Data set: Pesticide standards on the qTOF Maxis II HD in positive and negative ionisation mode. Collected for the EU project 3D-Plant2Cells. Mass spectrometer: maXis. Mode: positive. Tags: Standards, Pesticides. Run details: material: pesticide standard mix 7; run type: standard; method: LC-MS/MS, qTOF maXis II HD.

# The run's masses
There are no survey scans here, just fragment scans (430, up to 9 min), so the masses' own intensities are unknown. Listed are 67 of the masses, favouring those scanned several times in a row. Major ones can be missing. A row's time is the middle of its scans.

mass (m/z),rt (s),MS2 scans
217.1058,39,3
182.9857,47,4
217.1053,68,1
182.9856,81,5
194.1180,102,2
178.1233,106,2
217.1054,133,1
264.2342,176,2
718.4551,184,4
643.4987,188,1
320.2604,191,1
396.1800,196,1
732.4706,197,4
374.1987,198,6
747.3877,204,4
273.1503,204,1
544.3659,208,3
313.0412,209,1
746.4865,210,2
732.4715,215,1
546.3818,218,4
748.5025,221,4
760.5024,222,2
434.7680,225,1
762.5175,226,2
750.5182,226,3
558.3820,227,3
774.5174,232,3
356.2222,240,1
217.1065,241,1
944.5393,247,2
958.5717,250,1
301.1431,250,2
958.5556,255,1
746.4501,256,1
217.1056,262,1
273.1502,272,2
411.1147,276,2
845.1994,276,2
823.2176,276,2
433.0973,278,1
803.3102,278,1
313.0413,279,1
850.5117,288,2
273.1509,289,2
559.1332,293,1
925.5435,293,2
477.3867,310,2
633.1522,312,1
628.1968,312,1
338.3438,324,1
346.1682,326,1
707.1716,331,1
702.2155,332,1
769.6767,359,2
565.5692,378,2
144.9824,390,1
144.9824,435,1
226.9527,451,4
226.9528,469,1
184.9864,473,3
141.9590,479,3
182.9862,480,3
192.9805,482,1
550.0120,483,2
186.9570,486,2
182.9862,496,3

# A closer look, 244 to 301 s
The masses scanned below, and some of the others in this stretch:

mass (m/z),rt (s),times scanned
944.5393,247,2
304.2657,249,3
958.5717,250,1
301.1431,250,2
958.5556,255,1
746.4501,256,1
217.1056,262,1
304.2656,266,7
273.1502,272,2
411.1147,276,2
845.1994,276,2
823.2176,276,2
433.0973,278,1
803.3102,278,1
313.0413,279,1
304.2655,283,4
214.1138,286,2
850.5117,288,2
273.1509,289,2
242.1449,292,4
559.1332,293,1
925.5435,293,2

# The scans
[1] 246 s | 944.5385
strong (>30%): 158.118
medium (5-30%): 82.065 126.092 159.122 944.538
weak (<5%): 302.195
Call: Small ions: 158.118 C8H16NO2+, 126.092 C7H12NO+, 82.065 C5H8N+. No confident formula. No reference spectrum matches.

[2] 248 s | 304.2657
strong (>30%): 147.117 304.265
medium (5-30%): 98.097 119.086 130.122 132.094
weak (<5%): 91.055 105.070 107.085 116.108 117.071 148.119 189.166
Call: Fenpropimorph, CC(Cc1ccc(C(C)(C)C)cc1)CN1CC(C)OC(C)C1; C20H33NO, [M+H]+. No standard was run. Confidence 1.00. Likely class: Benzene and substituted derivatives.
Possible structures for C20H33NO [M+H]+ (probability): Fenpropimorph, CC(Cc1ccc(C(C)(C)C)cc1)CN1CC(C)OC(C)C1, p=1.00 | something else, p=0.00
Annotated peaks: 304.265 C20H34NO+ (precursor) | 147.117 C11H15+ (piece *Cc1ccc(C(C)(C)C)cc1) | 132.094 C10H12+• | 119.086 C9H11+ | 117.071 C9H9+ | 116.108 C6H14NO+ (piece *N1CC(C)OC(C)C1) | 107.085 C8H11+ | 105.070 C8H9+ | 98.097 C6H12N+ | 91.055 C7H7+ benzyl/tropylium

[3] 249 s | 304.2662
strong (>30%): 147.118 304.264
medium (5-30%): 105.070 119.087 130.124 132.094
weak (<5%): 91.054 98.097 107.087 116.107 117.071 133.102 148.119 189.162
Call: Composition C20H34NO+; not identified further. Confidence 1.00. Likely class: Benzene and substituted derivatives.
Annotated peaks: 304.264 C20H34NO+ (precursor) | 147.118 C11H15+ | 132.094 C10H12+• | 119.087 C9H11+ | 117.071 C9H9+ | 116.107 C6H14NO+ | 105.070 C8H9+ | 98.097 C6H12N+ | 91.054 C7H7+

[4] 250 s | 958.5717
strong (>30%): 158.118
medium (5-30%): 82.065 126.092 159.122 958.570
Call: Small ions: 158.118 C8H16NO2+, 82.065 C5H8N+. No confident formula. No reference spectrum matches.

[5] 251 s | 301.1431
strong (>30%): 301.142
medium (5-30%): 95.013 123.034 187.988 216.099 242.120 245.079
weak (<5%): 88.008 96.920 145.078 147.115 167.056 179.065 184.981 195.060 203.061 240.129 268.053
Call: Composition C16H22NaO4+; not identified further.

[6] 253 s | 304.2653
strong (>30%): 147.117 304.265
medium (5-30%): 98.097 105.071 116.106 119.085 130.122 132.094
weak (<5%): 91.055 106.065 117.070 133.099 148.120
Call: Fenpropimorph, CC(Cc1ccc(C(C)(C)C)cc1)CN1CC(C)OC(C)C1; C20H33NO, [M+H]+. No standard was run. Confidence 1.00. Likely class: Benzene and substituted derivatives.
Possible structures for C20H33NO [M+H]+ (probability): Fenpropimorph, CC(Cc1ccc(C(C)(C)C)cc1)CN1CC(C)OC(C)C1, p=1.00 | something else, p=0.00
Annotated peaks: 304.265 C20H34NO+ (precursor) | 147.117 C11H15+ (piece *Cc1ccc(C(C)(C)C)cc1) | 132.094 C10H12+• | 130.122 C7H16NO+ (piece *CN1CC(C)OC(C)C1) | 117.070 C9H9+ | 105.071 C8H9+ | 98.097 C6H12N+ | 91.055 C7H7+ benzyl/tropylium

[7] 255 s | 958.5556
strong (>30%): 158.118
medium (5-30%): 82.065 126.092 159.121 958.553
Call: Small ions: 158.118 C8H16NO2+, 82.065 C5H8N+. No confident formula. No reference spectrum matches.

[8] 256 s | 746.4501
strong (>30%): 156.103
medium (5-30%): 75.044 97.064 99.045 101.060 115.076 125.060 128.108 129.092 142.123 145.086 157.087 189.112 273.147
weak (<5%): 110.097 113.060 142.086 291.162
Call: Best ion formula, uncertain: C41H64NO11+. Confidence 0.76.
Annotated peaks: 189.112 C9H17O4+ | 157.087 C8H13O3+ | 156.103 C8H14NO2+ | 145.086 C7H13O3+ | 142.123 C8H16NO+ | 142.086 C7H12NO2+ | 129.092 C7H13O2+ | 128.108 C7H14NO+ | 125.060 C7H9O2+ | 115.076 C6H11O2+ | 113.060 C6H9O2+ | 101.060 C5H9O2+ | 99.045 C5H7O2+ | 97.064 C6H9O+ | 75.044 C3H7O2+

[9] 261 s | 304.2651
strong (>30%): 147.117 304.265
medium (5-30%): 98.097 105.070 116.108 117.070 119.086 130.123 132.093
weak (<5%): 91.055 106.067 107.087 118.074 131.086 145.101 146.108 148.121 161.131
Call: Fenpropimorph, CC(Cc1ccc(C(C)(C)C)cc1)CN1CC(C)OC(C)C1; C20H33NO, [M+H]+. No standard was run. Confidence 1.00. Likely class: Benzene and substituted derivatives.
Possible structures for C20H33NO [M+H]+ (probability): Fenpropimorph, CC(Cc1ccc(C(C)(C)C)cc1)CN1CC(C)OC(C)C1, p=1.00 | something else, p=0.00
Annotated peaks: 304.265 C20H34NO+ (precursor) | 147.117 C11H15+ (piece *Cc1ccc(C(C)(C)C)cc1) | 132.093 C10H12+• | 131.086 C10H11+ | 130.123 C7H16NO+ (piece *CN1CC(C)OC(C)C1) | 119.086 C9H11+ | 117.070 C9H9+ | 116.108 C6H14NO+ (piece *N1CC(C)OC(C)C1) | 105.070 C8H9+ | 98.097 C6H12N+ | 91.055 C7H7+ benzyl/tropylium

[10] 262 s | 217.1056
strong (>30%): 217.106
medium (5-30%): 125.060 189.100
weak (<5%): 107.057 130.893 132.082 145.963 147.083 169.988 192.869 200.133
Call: No confident formula. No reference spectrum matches.

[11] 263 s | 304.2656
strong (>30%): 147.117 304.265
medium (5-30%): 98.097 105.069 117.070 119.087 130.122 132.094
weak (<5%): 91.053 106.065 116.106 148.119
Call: Fenpropimorph, CC(Cc1ccc(C(C)(C)C)cc1)CN1CC(C)OC(C)C1; C20H33NO, [M+H]+. No standard was run. Confidence 1.00. Likely class: Benzene and substituted derivatives.
Possible structures for C20H33NO [M+H]+ (probability): Fenpropimorph, CC(Cc1ccc(C(C)(C)C)cc1)CN1CC(C)OC(C)C1, p=1.00 | something else, p=0.00
Annotated peaks: 304.265 C20H34NO+ (precursor) | 147.117 C11H15+ (piece *Cc1ccc(C(C)(C)C)cc1) | 132.094 C10H12+• | 130.122 C7H16NO+ (piece *CN1CC(C)OC(C)C1) | 119.087 C9H11+ | 117.070 C9H9+ | 116.106 C6H14NO+ (piece *N1CC(C)OC(C)C1) | 106.065 C7H8N+ | 98.097 C6H12N+

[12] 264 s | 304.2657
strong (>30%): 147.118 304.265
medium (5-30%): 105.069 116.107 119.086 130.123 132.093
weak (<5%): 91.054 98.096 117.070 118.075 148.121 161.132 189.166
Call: Fenpropimorph, CC(Cc1ccc(C(C)(C)C)cc1)CN1CC(C)OC(C)C1; C20H33NO, [M+H]+. No standard was run. Confidence 1.00. Likely class: Benzene and substituted derivatives.
Possible structures for C20H33NO [M+H]+ (probability): Fenpropimorph, CC(Cc1ccc(C(C)(C)C)cc1)CN1CC(C)OC(C)C1, p=1.00 | something else, p=0.00
Annotated peaks: 304.265 C20H34NO+ (precursor) | 161.132 C12H17+ | 147.118 C11H15+ (piece *Cc1ccc(C(C)(C)C)cc1) | 132.093 C10H12+• | 130.123 C7H16NO+ (piece *CN1CC(C)OC(C)C1) | 119.086 C9H11+ | 117.070 C9H9+ | 116.107 C6H14NO+ (piece *N1CC(C)OC(C)C1) | 105.069 C8H9+ | 91.054 C7H7+ benzyl/tropylium

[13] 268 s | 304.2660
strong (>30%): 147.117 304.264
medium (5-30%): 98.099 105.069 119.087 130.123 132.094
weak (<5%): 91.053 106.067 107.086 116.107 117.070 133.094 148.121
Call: Fenpropimorph, CC(Cc1ccc(C(C)(C)C)cc1)CN1CC(C)OC(C)C1; C20H33NO, [M+H]+. No standard was run. Confidence 1.00. Likely class: Benzene and substituted derivatives.
Possible structures for C20H33NO [M+H]+ (probability): Fenpropimorph, CC(Cc1ccc(C(C)(C)C)cc1)CN1CC(C)OC(C)C1, p=1.00 | something else, p=0.00
Annotated peaks: 304.264 C20H34NO+ (precursor) | 147.117 C11H15+ (piece *Cc1ccc(C(C)(C)C)cc1) | 132.094 C10H12+• | 130.123 C7H16NO+ (piece *CN1CC(C)OC(C)C1) | 119.087 C9H11+ | 117.070 C9H9+ | 116.107 C6H14NO+ (piece *N1CC(C)OC(C)C1)

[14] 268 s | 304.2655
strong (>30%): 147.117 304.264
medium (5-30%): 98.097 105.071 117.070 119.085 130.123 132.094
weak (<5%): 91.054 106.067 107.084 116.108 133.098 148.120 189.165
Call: Fenpropimorph, CC(Cc1ccc(C(C)(C)C)cc1)CN1CC(C)OC(C)C1; C20H33NO, [M+H]+. No standard was run. Confidence 1.00. Likely class: Benzene and substituted derivatives.
Possible structures for C20H33NO [M+H]+ (probability): Fenpropimorph, CC(Cc1ccc(C(C)(C)C)cc1)CN1CC(C)OC(C)C1, p=1.00 | something else, p=0.00
Annotated peaks: 304.264 C20H34NO+ (precursor) | 147.117 C11H15+ (piece *Cc1ccc(C(C)(C)C)cc1) | 132.094 C10H12+• | 130.123 C7H16NO+ (piece *CN1CC(C)OC(C)C1) | 119.085 C9H11+ | 117.070 C9H9+ | 116.108 C6H14NO+ (piece *N1CC(C)OC(C)C1) | 105.071 C8H9+ | 98.097 C6H12N+ | 91.054 C7H7+ benzyl/tropylium

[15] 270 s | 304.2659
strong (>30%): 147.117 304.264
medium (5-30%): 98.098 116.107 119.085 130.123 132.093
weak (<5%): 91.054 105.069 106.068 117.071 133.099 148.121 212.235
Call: Fenpropimorph, CC(Cc1ccc(C(C)(C)C)cc1)CN1CC(C)OC(C)C1; C20H33NO, [M+H]+. No standard was run. Confidence 1.00. Likely class: Benzene and substituted derivatives.
Possible structures for C20H33NO [M+H]+ (probability): Fenpropimorph, CC(Cc1ccc(C(C)(C)C)cc1)CN1CC(C)OC(C)C1, p=1.00 | something else, p=0.00
Annotated peaks: 304.264 C20H34NO+ (precursor) | 147.117 C11H15+ (piece *Cc1ccc(C(C)(C)C)cc1) | 132.093 C10H12+• | 130.123 C7H16NO+ (piece *CN1CC(C)OC(C)C1) | 119.085 C9H11+ | 117.071 C9H9+ | 116.107 C6H14NO+ (piece *N1CC(C)OC(C)C1) | 91.054 C7H7+ benzyl/tropylium

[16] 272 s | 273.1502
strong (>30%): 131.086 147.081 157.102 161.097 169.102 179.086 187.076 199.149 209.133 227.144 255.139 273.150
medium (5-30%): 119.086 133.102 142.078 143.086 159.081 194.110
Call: Composition C17H21O3+; not identified further. Confidence 1.00.
Annotated peaks: 273.150 C17H21O3+ (precursor) | 255.139 C17H19O2+ (loss of H2O) | 227.144 C16H19O+ (loss of CH2O2) | 209.133 C16H17+ (loss of CH2O2 + H2O) | 199.149 C15H19+ (loss of C2H2O3) | 194.110 C15H14+• | 187.076 C12H11O2+ (loss of C5H10O) | 179.086 C14H11+ | 169.102 C13H13+ | 161.097 C11H13O+ | 159.081 C11H11O+ | 157.102 C12H13+ | 147.081 C10H11O+ | 143.086 C11H11+ | 142.078 C11H10+• | 133.102 C10H13+ | 131.086 C10H11+ | 119.086 C9H11+

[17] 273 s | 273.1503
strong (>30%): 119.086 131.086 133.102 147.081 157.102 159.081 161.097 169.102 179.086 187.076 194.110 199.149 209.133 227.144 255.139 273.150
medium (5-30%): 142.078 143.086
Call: Composition C17H21O3+; not identified further. Confidence 1.00.
Annotated peaks: 273.150 C17H21O3+ (precursor) | 255.139 C17H19O2+ (loss of H2O) | 227.144 C16H19O+ (loss of CH2O2) | 209.133 C16H17+ (loss of CH2O2 + H2O) | 199.149 C15H19+ (loss of C2H2O3) | 194.110 C15H14+• | 187.076 C12H11O2+ (loss of C5H10O) | 179.086 C14H11+ | 169.102 C13H13+ | 161.097 C11H13O+ | 159.081 C11H11O+ | 157.102 C12H13+ | 147.081 C10H11O+ | 143.086 C11H11+ | 142.078 C11H10+• | 133.102 C10H13+ | 131.086 C10H11+ | 119.086 C9H11+

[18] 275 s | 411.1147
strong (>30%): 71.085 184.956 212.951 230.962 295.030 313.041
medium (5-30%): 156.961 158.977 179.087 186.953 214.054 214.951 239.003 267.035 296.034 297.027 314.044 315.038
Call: Putatively spirodiclofen (C21H24Cl2O4, [M+H]+): CCC(C)(C)C(=O)OC1=C(c2ccc(Cl)cc2Cl)C(=O)OC12CCCCC2. Class: Benzene and substituted derivatives.
Annotated peaks: 313.041 C15H15Cl2O3+ (piece *OC1=C(c2ccc(Cl)cc2Cl)C(=O)OC12CCCCC2) | 295.030 C15H13Cl2O2+ (piece *C1=C(c2ccc(Cl)cc2Cl)C(=O)OC12CCCCC2) | 267.035 C14H13Cl2O+ | 239.003 C12H9Cl2O+ | 230.962 C9H5Cl2O3+ | 212.951 C9H3Cl2O2+ | 184.956 C8H3Cl2O+ | 179.087 C14H11+ | 158.977 C7H5Cl2+ | 156.961 C7H3Cl2+ | 71.085 C5H11+ (piece *C(C)(C)CC)

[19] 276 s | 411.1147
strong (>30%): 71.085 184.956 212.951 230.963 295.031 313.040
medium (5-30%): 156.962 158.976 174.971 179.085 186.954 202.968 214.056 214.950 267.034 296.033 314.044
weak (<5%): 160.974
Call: spirodiclofen, C21H24Cl2O4, [M+H]+, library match (level 2). SMILES CCC(C)(C)C(=O)OC1=C(c2ccc(Cl)cc2Cl)C(=O)OC12CCCCC2. (Benzene and substituted derivatives).
Annotated peaks: 313.040 C15H15Cl2O3+ (piece *OC1=C(c2ccc(Cl)cc2Cl)C(=O)OC12CCCCC2) | 295.031 C15H13Cl2O2+ (piece *C1=C(c2ccc(Cl)cc2Cl)C(=O)OC12CCCCC2) | 267.034 C14H13Cl2O+ | 230.963 C9H5Cl2O3+ | 212.951 C9H3Cl2O2+ | 184.956 C8H3Cl2O+ | 179.085 C14H11+ | 174.971 C7H5Cl2O+ | 158.976 C7H5Cl2+ | 156.962 C7H3Cl2+ | 71.085 C5H11+ (piece *C(C)(C)CC)

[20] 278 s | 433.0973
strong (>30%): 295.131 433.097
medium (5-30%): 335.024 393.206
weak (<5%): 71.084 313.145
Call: Elutes with scan 18, and the two masses fit one molecule, C21H24Cl2O4, as [M+H]+ there and [M+Na]+ here. Neutral formula C21H24Cl2O4 ([M+Na]+); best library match spirodiclofen, SMILES CCC(C)(C)C(=O)OC1=C(c2ccc(Cl)cc2Cl)C(=O)OC12CCCCC2. A positional isomer or stereoisomer could give the same spectrum. Compound class: Benzenoids > Benzene and substituted derivatives.
Annotated peaks: 433.097 C21H24Cl2NaO4+ (precursor) | 335.024 C17H13Cl2O3+ | 313.145 C19H21O4+ | 295.131 C17H20NaO3+

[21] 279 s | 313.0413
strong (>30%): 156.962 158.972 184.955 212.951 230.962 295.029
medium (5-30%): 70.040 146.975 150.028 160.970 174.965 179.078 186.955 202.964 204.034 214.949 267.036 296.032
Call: Neutral losses: H2O to 295.029, CH2O2 to 267.036. Small ions: 70.040 C2H4N3+. No confident formula. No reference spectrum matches.

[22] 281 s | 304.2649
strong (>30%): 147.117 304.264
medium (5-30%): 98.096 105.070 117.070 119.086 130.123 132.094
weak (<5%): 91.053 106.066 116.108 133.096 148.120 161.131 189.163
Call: Fenpropimorph, CC(Cc1ccc(C(C)(C)C)cc1)CN1CC(C)OC(C)C1; C20H33NO, [M+H]+. No standard was run. Confidence 1.00. Likely class: Benzene and substituted derivatives.
Possible structures for C20H33NO [M+H]+ (probability): Fenpropimorph, CC(Cc1ccc(C(C)(C)C)cc1)CN1CC(C)OC(C)C1, p=1.00 | something else, p=0.00
Annotated peaks: 304.264 C20H34NO+ (precursor) | 189.163 C14H21+ (piece *CC(C)Cc1ccc(C(C)(C)C)cc1) | 147.117 C11H15+ (piece *Cc1ccc(C(C)(C)C)cc1) | 132.094 C10H12+• | 130.123 C7H16NO+ (piece *CN1CC(C)OC(C)C1) | 119.086 C9H11+ | 117.070 C9H9+ | 106.066 C7H8N+ | 105.070 C8H9+ | 98.096 C6H12N+

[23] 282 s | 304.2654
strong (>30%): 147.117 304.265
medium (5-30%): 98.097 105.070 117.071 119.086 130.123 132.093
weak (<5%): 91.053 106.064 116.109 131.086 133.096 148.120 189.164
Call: Fenpropimorph, CC(Cc1ccc(C(C)(C)C)cc1)CN1CC(C)OC(C)C1; C20H33NO, [M+H]+. No standard was run. Confidence 1.00. Likely class: Benzene and substituted derivatives.
Possible structures for C20H33NO [M+H]+ (probability): Fenpropimorph, CC(Cc1ccc(C(C)(C)C)cc1)CN1CC(C)OC(C)C1, p=1.00 | something else, p=0.00
Annotated peaks: 304.265 C20H34NO+ (precursor) | 147.117 C11H15+ (piece *Cc1ccc(C(C)(C)C)cc1) | 132.093 C10H12+• | 131.086 C10H11+ | 130.123 C7H16NO+ (piece *CN1CC(C)OC(C)C1) | 119.086 C9H11+ | 117.071 C9H9+ | 105.070 C8H9+ | 98.097 C6H12N+

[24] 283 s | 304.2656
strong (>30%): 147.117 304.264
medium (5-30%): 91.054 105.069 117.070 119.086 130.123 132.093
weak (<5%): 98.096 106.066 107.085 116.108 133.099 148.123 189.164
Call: Fenpropimorph, CC(Cc1ccc(C(C)(C)C)cc1)CN1CC(C)OC(C)C1; C20H33NO, [M+H]+. No standard was run. Confidence 1.00. Likely class: Benzene and substituted derivatives.
Possible structures for C20H33NO [M+H]+ (probability): Fenpropimorph, CC(Cc1ccc(C(C)(C)C)cc1)CN1CC(C)OC(C)C1, p=1.00 | something else, p=0.00
Annotated peaks: 304.264 C20H34NO+ (precursor) | 147.117 C11H15+ (piece *Cc1ccc(C(C)(C)C)cc1) | 132.093 C10H12+• | 130.123 C7H16NO+ (piece *CN1CC(C)OC(C)C1) | 119.086 C9H11+ | 117.070 C9H9+ | 116.108 C6H14NO+ (piece *N1CC(C)OC(C)C1) | 107.085 C8H11+ | 106.066 C7H8N+ | 105.069 C8H9+ | 98.096 C6H12N+ | 91.054 C7H7+ benzyl/tropylium

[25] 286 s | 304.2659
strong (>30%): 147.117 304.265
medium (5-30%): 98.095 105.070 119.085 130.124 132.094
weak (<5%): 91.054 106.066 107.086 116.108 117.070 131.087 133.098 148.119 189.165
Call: Composition C20H34NO+; not identified further. Confidence 1.00. Likely class: Benzene and substituted derivatives.
Annotated peaks: 304.265 C20H34NO+ (precursor) | 147.117 C11H15+ | 132.094 C10H12+• | 119.085 C9H11+ | 117.070 C9H9+ | 116.108 C6H14NO+ | 106.066 C7H8N+ | 105.070 C8H9+ | 91.054 C7H7+

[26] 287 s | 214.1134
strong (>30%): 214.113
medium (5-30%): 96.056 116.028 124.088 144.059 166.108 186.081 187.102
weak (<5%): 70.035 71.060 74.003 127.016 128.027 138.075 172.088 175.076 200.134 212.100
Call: Putatively Simetryn (C8H15N5S, [M+H]+): CCNc1nc(NCC)nc(SC)n1. Compound class: Organoheterocyclic compounds > Triazines.
Annotated peaks: 214.113 C8H16N5S+ (precursor) | 187.102 C7H15N4S+ (loss of HCN) | 186.081 C6H12N5S+ (loss of C2H4) | 144.059 C5H10N3S+ (loss of C3H6N2) | 124.088 C6H10N3+ (loss of C2H6N2S) | 116.028 C3H6N3S+ (loss of C5H10N2) | 96.056 C4H6N3+ | 71.060 C3H7N2+

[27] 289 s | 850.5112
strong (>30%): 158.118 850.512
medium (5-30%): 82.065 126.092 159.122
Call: Small ions: 158.118 C8H16NO2+, 82.065 C5H8N+. No confident formula. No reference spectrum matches.

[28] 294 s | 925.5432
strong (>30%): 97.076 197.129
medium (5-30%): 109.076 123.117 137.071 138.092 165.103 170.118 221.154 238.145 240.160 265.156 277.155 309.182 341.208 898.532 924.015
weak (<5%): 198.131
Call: Neutral losses: HCN to 898.532. Small ions: 165.103 C9H13N2O+, 138.092 C8H12NO+, 123.117 C9H15+, 109.076 C6H9N2+, 97.076 C5H9N2+. No confident formula. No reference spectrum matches.

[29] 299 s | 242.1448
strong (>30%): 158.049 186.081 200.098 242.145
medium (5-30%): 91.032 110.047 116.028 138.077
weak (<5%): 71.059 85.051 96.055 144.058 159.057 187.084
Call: [M+H]+ of C10H19N5S; best candidate, uncertain: Terbutryn, CCNc1nc(NC(C)(C)C)nc(SC)n1. Confidence 0.69. Likely class: Triazines.
Possible structures for C10H19N5S [M+H]+ (probability): Terbutryn, CCNc1nc(NC(C)(C)C)nc(SC)n1, p=0.69 | Prometryn, CSc1nc(NC(C)C)nc(NC(C)C)n1, p=0.19 | something else, p=0.12
Annotated peaks: 242.145 C10H20N5S+ (precursor) | 200.098 C7H14N5S+ (loss of C3H6) | 186.081 C6H12N5S+ (loss of C4H8) | 116.028 C3H6N3S+ | 96.055 C4H6N3+ | 91.032 C2H7N2S+

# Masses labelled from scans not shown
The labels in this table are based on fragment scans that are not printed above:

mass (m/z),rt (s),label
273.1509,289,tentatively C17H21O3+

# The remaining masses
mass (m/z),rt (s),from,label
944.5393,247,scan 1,unassigned
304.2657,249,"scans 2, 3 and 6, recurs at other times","Fenpropimorph, C20H33NO [M+H]+ (perhaps background, or a peak's tail)"
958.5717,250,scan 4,unassigned
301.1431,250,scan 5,probably C16H22NaO4+
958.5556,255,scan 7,unassigned
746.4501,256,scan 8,tentatively C41H64NO11+
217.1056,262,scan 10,unassigned
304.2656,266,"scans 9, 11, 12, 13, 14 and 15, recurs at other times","Fenpropimorph, C20H33NO [M+H]+ (perhaps background, or a peak's tail)"
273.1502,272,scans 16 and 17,C17H21O3+
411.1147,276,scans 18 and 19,"putatively spirodiclofen, C21H24Cl2O4 [M+H]+"
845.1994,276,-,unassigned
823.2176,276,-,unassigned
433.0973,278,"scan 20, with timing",probably [M+Na]+ of the molecule that gives 411.1147 (putatively spirodiclofen)
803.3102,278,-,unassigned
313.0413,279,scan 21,unassigned
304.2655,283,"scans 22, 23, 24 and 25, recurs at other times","Fenpropimorph, C20H33NO [M+H]+ (perhaps background, or a peak's tail)"
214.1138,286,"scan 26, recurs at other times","putatively Simetryn, C8H15N5S [M+H]+ (perhaps background, or a peak's tail)"
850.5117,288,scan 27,unassigned
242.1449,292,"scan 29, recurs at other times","tentatively Terbutryn, C10H19N5S [M+H]+ (perhaps background, or a peak's tail)"
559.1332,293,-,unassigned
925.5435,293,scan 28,unassigned

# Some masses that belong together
- At 276 s, 2 masses probably come from one molecule, putatively spirodiclofen (C21H24Cl2O4): 411.1147 [M+H]+ and 433.0973 [M+Na]+.